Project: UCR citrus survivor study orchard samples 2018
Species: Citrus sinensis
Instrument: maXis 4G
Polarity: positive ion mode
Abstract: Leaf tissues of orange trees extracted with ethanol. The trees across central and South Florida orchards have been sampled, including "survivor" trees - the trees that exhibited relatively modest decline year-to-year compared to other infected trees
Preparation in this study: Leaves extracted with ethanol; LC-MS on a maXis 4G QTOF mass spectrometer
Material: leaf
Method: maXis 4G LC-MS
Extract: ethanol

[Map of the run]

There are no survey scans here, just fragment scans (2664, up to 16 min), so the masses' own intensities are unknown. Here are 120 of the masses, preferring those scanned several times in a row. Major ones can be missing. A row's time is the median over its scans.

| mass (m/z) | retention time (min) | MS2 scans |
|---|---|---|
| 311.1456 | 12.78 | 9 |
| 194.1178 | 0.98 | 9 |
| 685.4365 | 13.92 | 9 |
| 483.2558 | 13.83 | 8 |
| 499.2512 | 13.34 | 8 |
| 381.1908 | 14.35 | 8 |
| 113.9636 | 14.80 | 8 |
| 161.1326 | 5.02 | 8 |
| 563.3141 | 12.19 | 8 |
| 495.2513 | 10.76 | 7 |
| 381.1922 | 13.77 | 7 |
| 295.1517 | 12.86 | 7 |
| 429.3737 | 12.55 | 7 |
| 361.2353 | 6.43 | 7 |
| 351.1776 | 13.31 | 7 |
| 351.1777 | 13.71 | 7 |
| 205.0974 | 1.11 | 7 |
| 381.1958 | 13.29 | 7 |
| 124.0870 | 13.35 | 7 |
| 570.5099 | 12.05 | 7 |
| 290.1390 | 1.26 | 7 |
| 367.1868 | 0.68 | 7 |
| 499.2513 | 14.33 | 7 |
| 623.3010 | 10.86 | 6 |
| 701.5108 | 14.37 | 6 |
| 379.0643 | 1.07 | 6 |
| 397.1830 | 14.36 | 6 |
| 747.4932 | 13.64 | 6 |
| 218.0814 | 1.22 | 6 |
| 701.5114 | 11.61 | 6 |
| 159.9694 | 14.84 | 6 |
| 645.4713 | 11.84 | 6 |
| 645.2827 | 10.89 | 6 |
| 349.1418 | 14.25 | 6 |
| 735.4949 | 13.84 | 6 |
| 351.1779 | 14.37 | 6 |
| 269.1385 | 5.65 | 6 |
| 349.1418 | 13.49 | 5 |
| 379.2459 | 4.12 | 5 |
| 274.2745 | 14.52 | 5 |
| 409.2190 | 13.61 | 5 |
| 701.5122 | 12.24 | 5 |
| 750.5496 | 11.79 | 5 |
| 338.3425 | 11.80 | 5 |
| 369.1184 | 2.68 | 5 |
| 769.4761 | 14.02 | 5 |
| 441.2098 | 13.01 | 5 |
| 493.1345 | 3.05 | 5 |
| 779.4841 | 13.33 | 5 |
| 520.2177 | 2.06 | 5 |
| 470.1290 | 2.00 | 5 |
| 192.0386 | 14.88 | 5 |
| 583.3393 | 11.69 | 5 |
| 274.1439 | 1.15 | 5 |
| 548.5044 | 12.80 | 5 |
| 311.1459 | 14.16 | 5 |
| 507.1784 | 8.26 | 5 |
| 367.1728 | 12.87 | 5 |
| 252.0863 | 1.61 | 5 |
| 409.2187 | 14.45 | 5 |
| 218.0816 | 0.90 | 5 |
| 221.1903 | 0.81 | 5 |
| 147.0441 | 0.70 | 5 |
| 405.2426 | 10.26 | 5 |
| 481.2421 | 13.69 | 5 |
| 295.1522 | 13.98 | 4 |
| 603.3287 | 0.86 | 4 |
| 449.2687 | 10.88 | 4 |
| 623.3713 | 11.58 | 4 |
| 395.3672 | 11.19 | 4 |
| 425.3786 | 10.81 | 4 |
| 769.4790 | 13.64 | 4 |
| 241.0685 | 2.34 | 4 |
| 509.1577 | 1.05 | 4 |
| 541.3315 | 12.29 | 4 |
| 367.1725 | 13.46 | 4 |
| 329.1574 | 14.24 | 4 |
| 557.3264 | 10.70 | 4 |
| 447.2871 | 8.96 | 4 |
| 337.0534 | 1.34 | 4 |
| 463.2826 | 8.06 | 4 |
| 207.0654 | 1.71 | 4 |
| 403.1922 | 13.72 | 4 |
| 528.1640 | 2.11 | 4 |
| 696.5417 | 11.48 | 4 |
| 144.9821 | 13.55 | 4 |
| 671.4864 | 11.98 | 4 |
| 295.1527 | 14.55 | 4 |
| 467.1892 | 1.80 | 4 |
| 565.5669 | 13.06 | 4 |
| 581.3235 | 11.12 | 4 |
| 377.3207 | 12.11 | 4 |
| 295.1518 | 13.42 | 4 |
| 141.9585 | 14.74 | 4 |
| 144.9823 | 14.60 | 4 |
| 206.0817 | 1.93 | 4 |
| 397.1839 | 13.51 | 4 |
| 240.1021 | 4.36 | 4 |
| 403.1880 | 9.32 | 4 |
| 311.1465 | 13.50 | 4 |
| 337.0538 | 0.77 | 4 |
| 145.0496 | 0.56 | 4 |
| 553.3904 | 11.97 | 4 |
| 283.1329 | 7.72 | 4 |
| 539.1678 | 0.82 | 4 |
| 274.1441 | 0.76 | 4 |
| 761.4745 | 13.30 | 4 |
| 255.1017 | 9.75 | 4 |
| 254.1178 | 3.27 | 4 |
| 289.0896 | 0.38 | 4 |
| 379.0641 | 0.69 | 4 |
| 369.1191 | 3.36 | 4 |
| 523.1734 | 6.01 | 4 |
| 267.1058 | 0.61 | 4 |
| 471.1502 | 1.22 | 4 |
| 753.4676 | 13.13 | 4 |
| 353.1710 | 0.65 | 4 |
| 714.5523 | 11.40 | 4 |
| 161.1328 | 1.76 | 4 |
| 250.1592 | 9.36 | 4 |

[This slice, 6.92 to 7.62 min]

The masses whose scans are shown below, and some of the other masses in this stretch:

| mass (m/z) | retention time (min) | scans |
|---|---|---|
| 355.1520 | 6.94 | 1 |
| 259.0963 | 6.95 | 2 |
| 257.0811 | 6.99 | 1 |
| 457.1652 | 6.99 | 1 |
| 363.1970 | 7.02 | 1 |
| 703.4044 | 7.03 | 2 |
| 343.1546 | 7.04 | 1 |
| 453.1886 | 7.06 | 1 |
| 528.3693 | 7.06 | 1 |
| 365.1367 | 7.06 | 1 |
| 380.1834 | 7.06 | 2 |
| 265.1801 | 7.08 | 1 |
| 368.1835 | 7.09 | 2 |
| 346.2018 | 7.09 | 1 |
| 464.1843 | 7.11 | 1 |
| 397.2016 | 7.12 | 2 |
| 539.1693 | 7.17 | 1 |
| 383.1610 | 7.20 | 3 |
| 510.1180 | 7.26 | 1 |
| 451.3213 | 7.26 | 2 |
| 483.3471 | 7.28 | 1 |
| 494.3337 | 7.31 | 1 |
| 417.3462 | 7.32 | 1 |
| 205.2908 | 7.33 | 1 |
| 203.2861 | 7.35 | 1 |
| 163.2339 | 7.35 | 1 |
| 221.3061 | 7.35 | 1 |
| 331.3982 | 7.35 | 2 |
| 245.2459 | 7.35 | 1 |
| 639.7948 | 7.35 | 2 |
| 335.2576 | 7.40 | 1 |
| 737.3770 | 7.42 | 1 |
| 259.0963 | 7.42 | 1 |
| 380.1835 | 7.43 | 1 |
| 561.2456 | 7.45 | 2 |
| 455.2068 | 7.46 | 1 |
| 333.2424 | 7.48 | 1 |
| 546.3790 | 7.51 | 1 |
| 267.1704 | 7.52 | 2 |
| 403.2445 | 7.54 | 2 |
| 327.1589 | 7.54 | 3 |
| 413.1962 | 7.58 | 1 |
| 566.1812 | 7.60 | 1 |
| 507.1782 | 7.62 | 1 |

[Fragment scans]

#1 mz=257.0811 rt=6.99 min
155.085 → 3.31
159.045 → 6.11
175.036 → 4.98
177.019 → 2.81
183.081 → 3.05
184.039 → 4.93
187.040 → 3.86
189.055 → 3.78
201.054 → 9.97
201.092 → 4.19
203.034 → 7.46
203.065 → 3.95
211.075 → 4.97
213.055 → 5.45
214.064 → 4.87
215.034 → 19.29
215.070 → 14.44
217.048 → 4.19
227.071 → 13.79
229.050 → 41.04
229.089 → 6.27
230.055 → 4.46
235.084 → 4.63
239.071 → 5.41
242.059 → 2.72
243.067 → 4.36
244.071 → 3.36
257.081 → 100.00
Ion formula C15H13O4+; adduct and structure open. Estimated probability 1.00.
Peaks:
- 257.081: C15H13O4+ precursor
- 239.071: C15H11O3+ loss of H2O
- 229.050: C13H9O4+ loss of C2H4
- 227.071: C14H11O3+ loss of CH2O
- 215.070: C13H11O3+ loss of C2H2O
- 215.034: C12H7O4+ loss of C3H6
- 213.055: C13H9O3+ loss of C2H4O
- 211.075: C14H11O2+ loss of CH2O2
- 203.034: C11H7O4+ loss of C4H6
- 201.092: C13H13O2+ loss of C2O2
- 201.054: C12H9O3+ loss of C3H4O
- 189.055: C11H9O3+ loss of C4H4O
- 177.019: C9H5O4+ loss of C6H8
- 155.085: C12H11+

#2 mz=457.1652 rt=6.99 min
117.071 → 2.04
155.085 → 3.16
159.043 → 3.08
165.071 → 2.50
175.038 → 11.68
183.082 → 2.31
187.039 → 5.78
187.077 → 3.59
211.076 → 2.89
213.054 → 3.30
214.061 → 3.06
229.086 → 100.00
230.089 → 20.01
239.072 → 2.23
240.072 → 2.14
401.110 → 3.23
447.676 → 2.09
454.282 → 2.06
Ion formula C28H25O6+; adduct and structure open. Another ion of the same compound would help confirm this. Estimated probability 0.94.
Peaks:
- 229.086: C14H13O3+
- 187.039: C11H7O3+

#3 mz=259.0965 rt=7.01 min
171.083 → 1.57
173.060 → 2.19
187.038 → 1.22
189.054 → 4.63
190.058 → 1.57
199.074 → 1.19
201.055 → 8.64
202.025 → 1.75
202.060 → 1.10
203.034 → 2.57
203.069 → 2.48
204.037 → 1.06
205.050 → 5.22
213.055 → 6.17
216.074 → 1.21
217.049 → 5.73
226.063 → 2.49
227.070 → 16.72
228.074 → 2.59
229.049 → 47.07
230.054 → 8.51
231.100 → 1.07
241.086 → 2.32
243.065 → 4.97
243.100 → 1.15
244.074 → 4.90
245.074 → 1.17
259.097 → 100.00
Ion formula C15H15O4+; adduct and structure open. Estimated probability 1.00.
Peaks:
- 259.097: C15H15O4+ precursor
- 244.074: C14H12O4+•
- 243.065: C14H11O4+ loss of CH4
- 241.086: C15H13O3+ loss of H2O
- 229.049: C13H9O4+ loss of C2H6
- 227.070: C14H11O3+ loss of CH4O
- 217.049: C12H9O4+ loss of C3H6
- 213.055: C13H9O3+ loss of C2H6O
- 205.050: C11H9O4+ loss of C4H6
- 203.034: C11H7O4+ loss of C4H8
- 201.055: C12H9O3+ loss of C3H6O
- 189.054: C11H9O3+ loss of C4H6O
- 173.060: C11H9O2+ loss of C4H6O2

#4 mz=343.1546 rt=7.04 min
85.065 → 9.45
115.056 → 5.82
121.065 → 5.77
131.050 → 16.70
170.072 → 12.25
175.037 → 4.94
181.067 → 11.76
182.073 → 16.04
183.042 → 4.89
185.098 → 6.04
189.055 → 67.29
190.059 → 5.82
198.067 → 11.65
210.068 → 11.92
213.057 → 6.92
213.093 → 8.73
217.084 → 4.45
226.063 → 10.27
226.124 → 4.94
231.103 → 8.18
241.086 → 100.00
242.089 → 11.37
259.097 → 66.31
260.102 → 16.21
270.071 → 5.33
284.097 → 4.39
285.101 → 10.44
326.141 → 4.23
Ion formula C20H23O5+; adduct and structure open. Estimated probability 1.00. Likely class: Coumarins and derivatives.
Peaks:
- 259.097: C15H15O4+ loss of C5H8O
- 241.086: C15H13O3+
- 226.063: C14H10O3+•
- 210.068: C14H10O2+•
- 198.067: C13H10O2+•
- 189.055: C11H9O3+
- 182.073: C13H10O+•
- 170.072: C12H10O+•
- 131.050: C9H7O+
- 121.065: C8H9O+
- 85.065: C5H9O+
Candidates for C20H24O6 [M+H-H2O]+, with the chance of each:
- COc1ccc2ccc(=O)oc2c1C=CC(CO)COC(=O)CC(C)C 0.07
- C=C(COC(=O)CC(C)C)C(O)Cc1c(OC)ccc2ccc(=O)oc12 (in silico) 0.04
- Casegravol isovalerate, COc1ccc2ccc(=O)oc2c1C=CC(C)(O)COC(=O)CC(C)C 0.04
- something else 0.85

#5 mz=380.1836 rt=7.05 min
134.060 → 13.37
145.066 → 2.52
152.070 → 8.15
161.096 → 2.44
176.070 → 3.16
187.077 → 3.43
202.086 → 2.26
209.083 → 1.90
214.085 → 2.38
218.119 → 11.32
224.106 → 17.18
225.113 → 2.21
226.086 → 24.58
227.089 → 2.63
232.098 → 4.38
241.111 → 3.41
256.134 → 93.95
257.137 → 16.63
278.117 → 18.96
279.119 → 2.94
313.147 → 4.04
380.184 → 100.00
Likely formula C21H27NO4 ([M+Na]+, ion C21H27NNaO4+). Estimated probability 0.92.
Peaks:
- 380.184: C21H27NNaO4+ precursor
- 278.117: C18H16NO2+
- 256.134: C16H18NO2+
- 232.098: C13H14NO3+
- 226.086: C14H12NO2+
- 224.106: C15H14NO+
- 152.070: C8H10NO2+
- 134.060: C8H8NO+

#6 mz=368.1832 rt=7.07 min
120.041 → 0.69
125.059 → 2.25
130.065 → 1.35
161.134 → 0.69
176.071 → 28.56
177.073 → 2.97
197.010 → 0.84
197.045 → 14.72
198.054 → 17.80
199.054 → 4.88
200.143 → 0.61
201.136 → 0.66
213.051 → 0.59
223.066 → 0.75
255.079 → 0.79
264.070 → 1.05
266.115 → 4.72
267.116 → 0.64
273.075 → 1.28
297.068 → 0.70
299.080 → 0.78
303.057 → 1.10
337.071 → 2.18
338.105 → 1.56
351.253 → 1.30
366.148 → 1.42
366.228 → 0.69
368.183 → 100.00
Ion formula C20H27NNaO4+; adduct and structure open. Another ion of the same compound would help confirm this. Estimated probability 0.98.
Peaks:
- 368.183: C20H27NNaO4+ precursor
- 266.115: C15H17NNaO2+
- 197.045: C10H8NNaO2+•
- 176.071: C10H10NO2+
- 130.065: C9H8N+
- 125.059: C7H9O2+

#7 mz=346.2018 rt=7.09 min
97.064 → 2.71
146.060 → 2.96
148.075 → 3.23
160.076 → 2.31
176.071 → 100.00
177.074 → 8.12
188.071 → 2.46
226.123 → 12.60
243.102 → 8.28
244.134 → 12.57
Ion formula C20H28NO4+; adduct and structure open. Estimated probability 1.00.
Peaks:
- 244.134: C15H18NO2+
- 243.102: C15H15O3+
- 226.123: C15H16NO+
- 176.071: C10H10NO2+

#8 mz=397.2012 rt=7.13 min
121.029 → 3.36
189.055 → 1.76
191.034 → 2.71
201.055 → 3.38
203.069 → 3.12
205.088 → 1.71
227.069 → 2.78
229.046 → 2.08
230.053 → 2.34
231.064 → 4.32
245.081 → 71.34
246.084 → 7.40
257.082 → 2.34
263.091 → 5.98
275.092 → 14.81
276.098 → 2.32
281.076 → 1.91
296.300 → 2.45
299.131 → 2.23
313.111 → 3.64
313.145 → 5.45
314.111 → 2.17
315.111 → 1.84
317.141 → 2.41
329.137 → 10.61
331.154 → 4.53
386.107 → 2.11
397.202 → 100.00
Likely formula C24H28O5 ([M+H]+, ion C24H29O5+). Estimated probability 0.76.
Peaks:
- 397.202: C24H29O5+ precursor
- 331.154: C19H23O5+ loss of C5H6
- 275.092: C15H15O5+
- 263.091: C14H15O5+
- 245.081: C14H13O4+
- 231.064: C13H11O4+
- 203.069: C12H11O3+
- 201.055: C12H9O3+
- 121.029: C7H5O2+
Candidates for C24H28O5 [M+H]+, with the chance of each:
- Fukanefurochromone D, CC(C)=CC(=O)C=C(C)CCCC1(C)Oc2oc3cc(O)ccc3c(=O)c2C1C 0.14
- C=CC(C)(C)Oc1c2c(c(C(C)(C)C=C)c3oc(=O)ccc13)OC(C)(C)CC2=O 0.05
- something else 0.81

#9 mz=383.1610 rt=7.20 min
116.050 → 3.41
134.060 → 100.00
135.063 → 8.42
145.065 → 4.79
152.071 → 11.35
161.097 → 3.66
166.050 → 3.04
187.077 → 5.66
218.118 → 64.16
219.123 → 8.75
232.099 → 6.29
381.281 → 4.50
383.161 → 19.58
Likely formula C21H22N2O5 ([M+H]+, ion C21H23N2O5+). Estimated probability 0.95.
Peaks:
- 383.161: C21H23N2O5+ precursor
- 152.071: C8H10NO2+
- 145.065: C10H9O+
- 134.060: C8H8NO+

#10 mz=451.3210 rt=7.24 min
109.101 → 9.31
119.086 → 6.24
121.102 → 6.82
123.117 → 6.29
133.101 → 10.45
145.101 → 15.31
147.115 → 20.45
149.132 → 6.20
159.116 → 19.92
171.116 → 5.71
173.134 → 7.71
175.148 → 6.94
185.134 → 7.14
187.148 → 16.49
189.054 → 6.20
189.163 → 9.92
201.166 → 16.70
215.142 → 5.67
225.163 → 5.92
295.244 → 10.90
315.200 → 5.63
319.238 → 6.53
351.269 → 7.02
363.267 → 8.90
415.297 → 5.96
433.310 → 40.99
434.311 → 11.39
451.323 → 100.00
Ion formula C30H43O3+; adduct and structure open. Estimated probability 1.00.
Peaks:
- 451.323: C30H43O3+ precursor
- 433.310: C30H41O2+ loss of H2O
- 363.267: C26H35O+ loss of C4H8O2
- 351.269: C25H35O+
- 189.163: C14H21+
- 189.054: C11H9O3+
- 187.148: C14H19+
- 175.148: C13H19+
- 171.116: C13H15+
- 159.116: C12H15+
- 149.132: C11H17+
- 145.101: C11H13+
- 133.101: C10H13+
- 123.117: C9H15+
- 121.102: C9H13+
- 119.086: C9H11+
- 109.101: C8H13+

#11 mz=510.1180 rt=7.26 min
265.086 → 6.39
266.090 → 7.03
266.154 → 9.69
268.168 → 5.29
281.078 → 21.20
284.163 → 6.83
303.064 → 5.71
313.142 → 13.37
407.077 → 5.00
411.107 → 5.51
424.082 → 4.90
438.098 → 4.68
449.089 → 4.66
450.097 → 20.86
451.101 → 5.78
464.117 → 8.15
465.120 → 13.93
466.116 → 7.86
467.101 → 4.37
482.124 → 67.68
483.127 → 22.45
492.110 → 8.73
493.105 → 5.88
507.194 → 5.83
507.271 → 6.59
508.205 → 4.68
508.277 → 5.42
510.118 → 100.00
Precursor loses CO to 482.124, C2H4O2 to 450.097.

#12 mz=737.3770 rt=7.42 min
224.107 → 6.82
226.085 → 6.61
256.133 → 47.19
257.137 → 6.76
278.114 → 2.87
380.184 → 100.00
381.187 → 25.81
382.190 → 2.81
Likely formula C21H27NO4 ([2M+Na]+, ion C42H54N2NaO8+). Estimated probability 0.88. Likely class: Quinolines and derivatives. Another ion of the same compound would help confirm this.
Peaks:
- 380.184: C21H27NNaO4+
- 256.133: C16H18NO2+
- 226.085: C14H12NO2+
- 224.107: C15H14NO+

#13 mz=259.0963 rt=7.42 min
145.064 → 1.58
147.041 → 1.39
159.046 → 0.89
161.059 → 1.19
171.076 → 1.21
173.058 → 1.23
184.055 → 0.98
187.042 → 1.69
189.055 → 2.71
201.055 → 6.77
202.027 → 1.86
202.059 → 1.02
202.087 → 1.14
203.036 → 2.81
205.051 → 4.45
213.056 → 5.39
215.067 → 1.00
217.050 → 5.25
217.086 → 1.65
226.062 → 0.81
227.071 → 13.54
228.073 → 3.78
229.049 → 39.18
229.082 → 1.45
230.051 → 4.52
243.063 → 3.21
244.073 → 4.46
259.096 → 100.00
Ion formula C15H15O4+; adduct and structure open. Possibly formed in the source. Estimated probability 0.91.
Peaks:
- 259.096: C15H15O4+ precursor
- 244.073: C14H12O4+•
- 229.049: C13H9O4+ loss of C2H6
- 227.071: C14H11O3+ loss of CH4O
- 217.086: C13H13O3+ loss of C2H2O
- 217.050: C12H9O4+ loss of C3H6
- 201.055: C12H9O3+ loss of C3H6O
- 189.055: C11H9O3+ loss of C4H6O
- 145.064: C10H9O+

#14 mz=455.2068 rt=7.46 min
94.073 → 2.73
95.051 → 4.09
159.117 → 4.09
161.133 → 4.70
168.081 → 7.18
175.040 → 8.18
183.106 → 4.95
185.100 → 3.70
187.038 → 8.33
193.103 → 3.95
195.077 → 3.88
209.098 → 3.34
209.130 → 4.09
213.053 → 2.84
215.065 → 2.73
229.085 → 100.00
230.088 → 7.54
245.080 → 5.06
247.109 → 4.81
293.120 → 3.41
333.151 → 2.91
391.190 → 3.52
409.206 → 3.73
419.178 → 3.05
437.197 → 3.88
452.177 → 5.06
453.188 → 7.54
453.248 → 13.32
Ion formula C26H31O7+; adduct and structure open. Estimated probability 0.92.
Peaks:
- 245.080: C14H13O4+
- 229.085: C14H13O3+
- 159.117: C12H15+

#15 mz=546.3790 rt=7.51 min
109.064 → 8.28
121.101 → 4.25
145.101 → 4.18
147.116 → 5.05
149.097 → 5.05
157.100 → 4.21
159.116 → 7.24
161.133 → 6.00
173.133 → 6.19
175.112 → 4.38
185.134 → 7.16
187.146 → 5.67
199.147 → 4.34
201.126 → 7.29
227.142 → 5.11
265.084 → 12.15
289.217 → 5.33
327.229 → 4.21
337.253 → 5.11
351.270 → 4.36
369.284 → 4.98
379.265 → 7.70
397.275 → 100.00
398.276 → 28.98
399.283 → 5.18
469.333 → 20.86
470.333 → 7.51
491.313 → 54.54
Ion formula C32H52NO6+; adduct and structure open. A better scan would help confirm this.

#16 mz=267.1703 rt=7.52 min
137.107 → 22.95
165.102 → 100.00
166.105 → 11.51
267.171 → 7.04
Ion formula C14H23N2O3+; adduct and structure open. Estimated probability 0.99.
Peaks:
- 267.171: C14H23N2O3+ precursor
- 165.102: C9H13N2O+
- 137.107: C8H13N2+

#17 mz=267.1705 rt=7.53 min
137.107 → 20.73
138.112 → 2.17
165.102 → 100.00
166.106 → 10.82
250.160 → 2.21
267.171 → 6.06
Ion formula C14H23N2O3+; adduct and structure open. Estimated probability 0.99.
Peaks:
- 267.171: C14H23N2O3+ precursor
- 165.102: C9H13N2O+
- 137.107: C8H13N2+

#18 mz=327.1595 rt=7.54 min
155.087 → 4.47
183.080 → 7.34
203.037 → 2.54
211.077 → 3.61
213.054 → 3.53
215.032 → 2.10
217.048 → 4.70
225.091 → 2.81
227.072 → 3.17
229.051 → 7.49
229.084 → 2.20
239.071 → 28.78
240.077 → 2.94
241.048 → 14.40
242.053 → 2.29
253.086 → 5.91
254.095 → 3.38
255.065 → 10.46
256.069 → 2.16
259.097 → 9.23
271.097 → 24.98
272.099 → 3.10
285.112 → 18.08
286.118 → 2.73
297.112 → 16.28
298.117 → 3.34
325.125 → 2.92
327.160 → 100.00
Likely formula C20H22O4 ([M+H]+, ion C20H23O4+). Estimated probability 0.98.
Peaks:
- 327.160: C20H23O4+ precursor
- 297.112: C18H17O4+ loss of C2H6
- 285.112: C17H17O4+ loss of C3H6
- 271.097: C16H15O4+ loss of C4H8
- 259.097: C15H15O4+ loss of C5H8
- 255.065: C15H11O4+ loss of C5H12
- 253.086: C16H13O3+ loss of C4H10O
- 239.071: C15H11O3+ loss of C5H12O
- 225.091: C15H13O2+
- 213.054: C13H9O3+
- 183.080: C13H11O+
Candidates for C20H22O4 [M+H]+, with the chance of each:
- Dentatin, C=CC(C)(C)c1c2c(c(OC)c3ccc(=O)oc13)C=CC(C)(C)O2 0.29
- C=CC(C)(C)c1c(OC)c2c(c3ccc(=O)oc13)OC(C)(C)C=C2 0.17
- something else 0.54

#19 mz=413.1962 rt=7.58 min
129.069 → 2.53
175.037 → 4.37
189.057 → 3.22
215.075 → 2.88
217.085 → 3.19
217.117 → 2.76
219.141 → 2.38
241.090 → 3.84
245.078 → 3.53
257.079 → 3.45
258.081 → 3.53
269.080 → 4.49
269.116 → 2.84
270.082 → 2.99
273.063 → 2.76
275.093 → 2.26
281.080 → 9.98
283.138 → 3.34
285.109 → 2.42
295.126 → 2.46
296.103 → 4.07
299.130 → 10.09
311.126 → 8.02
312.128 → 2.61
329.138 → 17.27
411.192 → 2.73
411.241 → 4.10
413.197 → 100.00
Likely formula C24H28O6 ([M+H]+, ion C24H29O6+).

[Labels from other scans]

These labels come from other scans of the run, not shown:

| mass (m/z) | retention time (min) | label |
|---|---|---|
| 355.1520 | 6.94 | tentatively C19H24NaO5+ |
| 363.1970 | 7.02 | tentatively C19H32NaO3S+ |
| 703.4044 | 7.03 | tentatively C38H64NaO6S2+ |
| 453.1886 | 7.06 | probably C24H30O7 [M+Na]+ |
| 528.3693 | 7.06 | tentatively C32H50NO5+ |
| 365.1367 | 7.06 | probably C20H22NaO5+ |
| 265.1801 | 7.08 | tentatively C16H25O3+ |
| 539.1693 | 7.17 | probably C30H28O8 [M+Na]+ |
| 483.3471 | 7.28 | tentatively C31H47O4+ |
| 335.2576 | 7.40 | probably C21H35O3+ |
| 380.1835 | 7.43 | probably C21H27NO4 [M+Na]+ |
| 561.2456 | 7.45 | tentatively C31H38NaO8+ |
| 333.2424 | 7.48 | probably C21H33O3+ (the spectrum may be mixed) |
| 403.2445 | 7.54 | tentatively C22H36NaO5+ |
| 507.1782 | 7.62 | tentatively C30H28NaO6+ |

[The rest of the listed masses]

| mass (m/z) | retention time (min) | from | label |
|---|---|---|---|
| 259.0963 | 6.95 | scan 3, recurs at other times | C15H15O4+ (perhaps background, or a peak's tail) |
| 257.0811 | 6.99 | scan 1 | C15H13O4+ |
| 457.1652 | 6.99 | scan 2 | probably C28H25O6+ |
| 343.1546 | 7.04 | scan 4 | C20H23O5+ |
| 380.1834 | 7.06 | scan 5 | probably C21H27NO4 [M+Na]+ |
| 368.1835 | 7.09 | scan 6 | probably C20H27NNaO4+ |
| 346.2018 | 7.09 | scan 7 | C20H28NO4+ |
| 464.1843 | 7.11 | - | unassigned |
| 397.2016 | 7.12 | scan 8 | probably C24H28O5 [M+H]+ |
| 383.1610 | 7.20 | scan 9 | probably C21H22N2O5 [M+H]+ |
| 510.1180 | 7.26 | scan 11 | unassigned |
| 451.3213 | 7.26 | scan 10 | C30H43O3+ |
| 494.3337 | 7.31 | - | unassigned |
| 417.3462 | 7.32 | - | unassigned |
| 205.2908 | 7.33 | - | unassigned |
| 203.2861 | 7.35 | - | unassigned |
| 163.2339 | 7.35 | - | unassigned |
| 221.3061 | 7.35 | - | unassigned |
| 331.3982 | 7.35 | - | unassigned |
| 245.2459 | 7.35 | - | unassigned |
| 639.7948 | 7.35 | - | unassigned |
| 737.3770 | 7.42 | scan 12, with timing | probably [2M+Na]+ of the molecule that gives 380.1835 (C21H27NO4) |
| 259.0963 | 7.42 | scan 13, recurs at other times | probably C15H15O4+ (perhaps background, or a peak's tail) |
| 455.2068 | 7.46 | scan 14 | C26H31O7+ |
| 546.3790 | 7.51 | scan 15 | probably C32H52NO6+ |
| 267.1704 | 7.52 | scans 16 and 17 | C14H23N2O3+ |
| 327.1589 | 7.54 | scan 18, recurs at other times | probably C20H22O4 [M+H]+ (perhaps background, or a peak's tail) |
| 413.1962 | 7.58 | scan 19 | probably C24H28O6 [M+H]+ |
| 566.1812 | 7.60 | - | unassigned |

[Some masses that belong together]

- At 7.43 min, 2 masses probably come from one molecule, C21H27NO4: 380.1835 [M+Na]+ and 737.3770 [2M+Na]+.